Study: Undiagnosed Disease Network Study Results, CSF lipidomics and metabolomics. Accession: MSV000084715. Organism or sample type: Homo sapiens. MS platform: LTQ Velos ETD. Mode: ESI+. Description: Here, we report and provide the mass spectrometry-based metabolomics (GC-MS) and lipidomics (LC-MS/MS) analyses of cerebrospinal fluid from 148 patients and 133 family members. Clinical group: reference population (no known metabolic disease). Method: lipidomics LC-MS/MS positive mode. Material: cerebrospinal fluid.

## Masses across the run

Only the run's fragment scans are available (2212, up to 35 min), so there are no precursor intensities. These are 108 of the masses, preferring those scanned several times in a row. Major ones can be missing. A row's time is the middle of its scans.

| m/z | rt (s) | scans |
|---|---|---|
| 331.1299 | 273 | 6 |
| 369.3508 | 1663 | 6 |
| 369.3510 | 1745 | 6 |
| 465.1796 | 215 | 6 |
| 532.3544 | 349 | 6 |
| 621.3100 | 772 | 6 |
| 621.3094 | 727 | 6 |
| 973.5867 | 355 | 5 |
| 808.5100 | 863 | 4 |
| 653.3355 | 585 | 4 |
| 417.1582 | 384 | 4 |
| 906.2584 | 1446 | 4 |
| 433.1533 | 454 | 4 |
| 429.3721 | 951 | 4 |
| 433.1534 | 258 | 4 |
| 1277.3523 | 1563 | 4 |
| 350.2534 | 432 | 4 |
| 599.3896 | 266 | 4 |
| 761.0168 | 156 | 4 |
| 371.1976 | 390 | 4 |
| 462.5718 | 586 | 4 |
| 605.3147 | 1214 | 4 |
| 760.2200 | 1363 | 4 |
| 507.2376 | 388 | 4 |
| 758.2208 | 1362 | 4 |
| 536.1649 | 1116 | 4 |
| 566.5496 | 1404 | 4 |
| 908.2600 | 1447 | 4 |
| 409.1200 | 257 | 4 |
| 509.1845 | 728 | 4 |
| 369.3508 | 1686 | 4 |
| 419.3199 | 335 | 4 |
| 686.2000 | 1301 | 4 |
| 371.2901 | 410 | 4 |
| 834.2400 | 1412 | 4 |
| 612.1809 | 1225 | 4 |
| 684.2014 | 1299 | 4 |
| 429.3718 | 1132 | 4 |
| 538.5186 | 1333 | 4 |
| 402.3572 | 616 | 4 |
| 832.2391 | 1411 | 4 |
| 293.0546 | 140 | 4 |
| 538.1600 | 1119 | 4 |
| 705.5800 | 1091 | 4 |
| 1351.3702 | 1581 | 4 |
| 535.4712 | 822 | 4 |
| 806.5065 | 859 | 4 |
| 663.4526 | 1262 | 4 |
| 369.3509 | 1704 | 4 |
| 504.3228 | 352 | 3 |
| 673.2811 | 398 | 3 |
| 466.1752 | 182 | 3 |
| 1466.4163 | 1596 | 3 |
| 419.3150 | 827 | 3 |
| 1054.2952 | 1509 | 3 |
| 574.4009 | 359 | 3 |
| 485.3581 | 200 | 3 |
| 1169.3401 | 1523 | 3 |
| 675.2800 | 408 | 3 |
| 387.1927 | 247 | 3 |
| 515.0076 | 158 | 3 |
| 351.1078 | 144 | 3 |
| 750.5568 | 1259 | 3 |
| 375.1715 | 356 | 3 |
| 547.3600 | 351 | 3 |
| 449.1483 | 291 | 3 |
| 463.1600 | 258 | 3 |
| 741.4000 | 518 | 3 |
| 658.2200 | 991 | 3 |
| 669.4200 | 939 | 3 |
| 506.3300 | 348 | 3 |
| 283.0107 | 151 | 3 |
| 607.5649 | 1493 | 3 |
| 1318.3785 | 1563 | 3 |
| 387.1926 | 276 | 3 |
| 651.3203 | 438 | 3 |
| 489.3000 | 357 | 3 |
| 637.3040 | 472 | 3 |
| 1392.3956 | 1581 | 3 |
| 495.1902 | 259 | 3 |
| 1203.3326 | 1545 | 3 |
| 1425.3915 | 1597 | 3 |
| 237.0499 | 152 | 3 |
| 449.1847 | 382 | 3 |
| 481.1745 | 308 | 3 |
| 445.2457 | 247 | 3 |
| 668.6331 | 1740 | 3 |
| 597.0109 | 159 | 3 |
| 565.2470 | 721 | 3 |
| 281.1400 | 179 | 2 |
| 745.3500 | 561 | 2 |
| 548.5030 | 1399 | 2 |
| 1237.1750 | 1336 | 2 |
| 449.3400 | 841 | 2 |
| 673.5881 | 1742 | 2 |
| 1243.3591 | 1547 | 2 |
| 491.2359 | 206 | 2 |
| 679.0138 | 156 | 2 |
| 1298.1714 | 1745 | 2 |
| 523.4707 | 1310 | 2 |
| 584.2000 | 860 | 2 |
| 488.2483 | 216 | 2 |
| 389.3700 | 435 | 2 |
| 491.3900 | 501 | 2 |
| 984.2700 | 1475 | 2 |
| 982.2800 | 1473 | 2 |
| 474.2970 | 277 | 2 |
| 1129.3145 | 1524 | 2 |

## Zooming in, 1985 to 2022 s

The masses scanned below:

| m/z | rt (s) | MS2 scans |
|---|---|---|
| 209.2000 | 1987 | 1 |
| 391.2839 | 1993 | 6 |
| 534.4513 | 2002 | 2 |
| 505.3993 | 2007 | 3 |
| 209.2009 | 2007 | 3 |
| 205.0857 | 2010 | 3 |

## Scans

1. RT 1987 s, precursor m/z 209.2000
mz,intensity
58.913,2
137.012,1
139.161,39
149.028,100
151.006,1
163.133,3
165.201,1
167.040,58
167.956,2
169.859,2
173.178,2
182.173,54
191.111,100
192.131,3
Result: Best ion formula, uncertain: C13H25N2+. This scan alone may not settle the call. Much of the strong signal is not assigned to this ion.

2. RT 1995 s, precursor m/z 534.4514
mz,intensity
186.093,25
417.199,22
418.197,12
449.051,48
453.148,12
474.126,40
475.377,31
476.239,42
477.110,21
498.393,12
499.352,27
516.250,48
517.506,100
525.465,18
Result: Best ion formula, uncertain: C33H60NO4+. This scan alone may not settle the call.

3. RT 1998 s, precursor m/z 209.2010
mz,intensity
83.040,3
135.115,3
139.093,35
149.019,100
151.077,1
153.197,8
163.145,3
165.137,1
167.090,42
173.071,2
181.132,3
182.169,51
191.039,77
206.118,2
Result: Likely siloxane background ion. This scan alone may not settle the call.

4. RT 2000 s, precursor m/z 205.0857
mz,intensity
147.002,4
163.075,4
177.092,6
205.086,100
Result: C12H13O3+; most likely C12H12O3 as [M+H]+. No structure assigned.
Ranked candidates: 7,8-dihydroxy-3,5,7-trimethyl-8H-isochromen-6-one, CC1=CC2=C(C)C(=O)C(C)(O)C(O)C2=CO1 as [M+H-H2O]+ (15%); 7-propan-2-ylchromene-2,4-dione, CC(C)c1ccc2c(c1)OC(=O)CC2=O as [M+H]+ (9%); 1-(5-methoxy-2-methyl-1-benzofuran-7-yl)ethanone, COc1cc(C(C)=O)c2oc(C)cc2c1 as [M+H]+ (4%); something else (72%)
Peak formulas, by exact mass: 205.086 C12H13O3+ precursor; 177.092 C11H13O2+; 163.075 C10H11O2+

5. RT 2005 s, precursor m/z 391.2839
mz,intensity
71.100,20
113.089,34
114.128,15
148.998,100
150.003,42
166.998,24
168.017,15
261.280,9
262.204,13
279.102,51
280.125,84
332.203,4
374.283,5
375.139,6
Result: Best ion formula, uncertain: C24H39O4+. This scan alone may not settle the call. Much of the strong signal is not assigned to this ion.

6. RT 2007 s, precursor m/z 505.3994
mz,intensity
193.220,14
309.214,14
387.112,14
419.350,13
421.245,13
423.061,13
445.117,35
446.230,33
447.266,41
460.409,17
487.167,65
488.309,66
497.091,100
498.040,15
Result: Best ion formula, uncertain: C30H53N2O4+. This scan alone may not settle the call. Much of the strong signal is not assigned to this ion.

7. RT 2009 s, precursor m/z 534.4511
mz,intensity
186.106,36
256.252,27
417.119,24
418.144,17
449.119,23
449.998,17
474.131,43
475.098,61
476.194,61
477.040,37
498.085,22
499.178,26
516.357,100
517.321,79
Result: Best ion formula, uncertain: C33H60NO4+. This scan alone may not settle the call.

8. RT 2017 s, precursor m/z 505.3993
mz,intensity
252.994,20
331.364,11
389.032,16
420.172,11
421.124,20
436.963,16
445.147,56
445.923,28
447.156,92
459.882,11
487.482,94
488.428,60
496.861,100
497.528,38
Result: Best ion formula, uncertain: C30H53N2O4+. This scan alone may not settle the call. Much of the strong signal is not assigned to this ion.

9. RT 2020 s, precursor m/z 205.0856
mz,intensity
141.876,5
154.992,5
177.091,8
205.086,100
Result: Best ion formula, uncertain: C12H13O3+.

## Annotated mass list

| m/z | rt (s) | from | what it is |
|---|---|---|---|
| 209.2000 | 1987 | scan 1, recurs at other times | tentatively C13H25N2+ (the spectrum may be mixed) (perhaps background, or a peak's tail) |
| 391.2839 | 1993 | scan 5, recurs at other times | tentatively C24H39O4+ (the spectrum may be mixed) (perhaps background, or a peak's tail) |
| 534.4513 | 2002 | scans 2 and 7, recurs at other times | tentatively C33H60NO4+ (perhaps background, or a peak's tail) |
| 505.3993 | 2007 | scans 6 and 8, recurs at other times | tentatively C30H53N2O4+ (the spectrum may be mixed) (perhaps background, or a peak's tail) |
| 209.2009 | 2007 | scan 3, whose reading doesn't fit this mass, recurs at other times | unassigned (perhaps background, or a peak's tail) |
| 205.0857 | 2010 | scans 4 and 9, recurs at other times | probably C12H12O3 [M+H]+ (perhaps background, or a peak's tail) |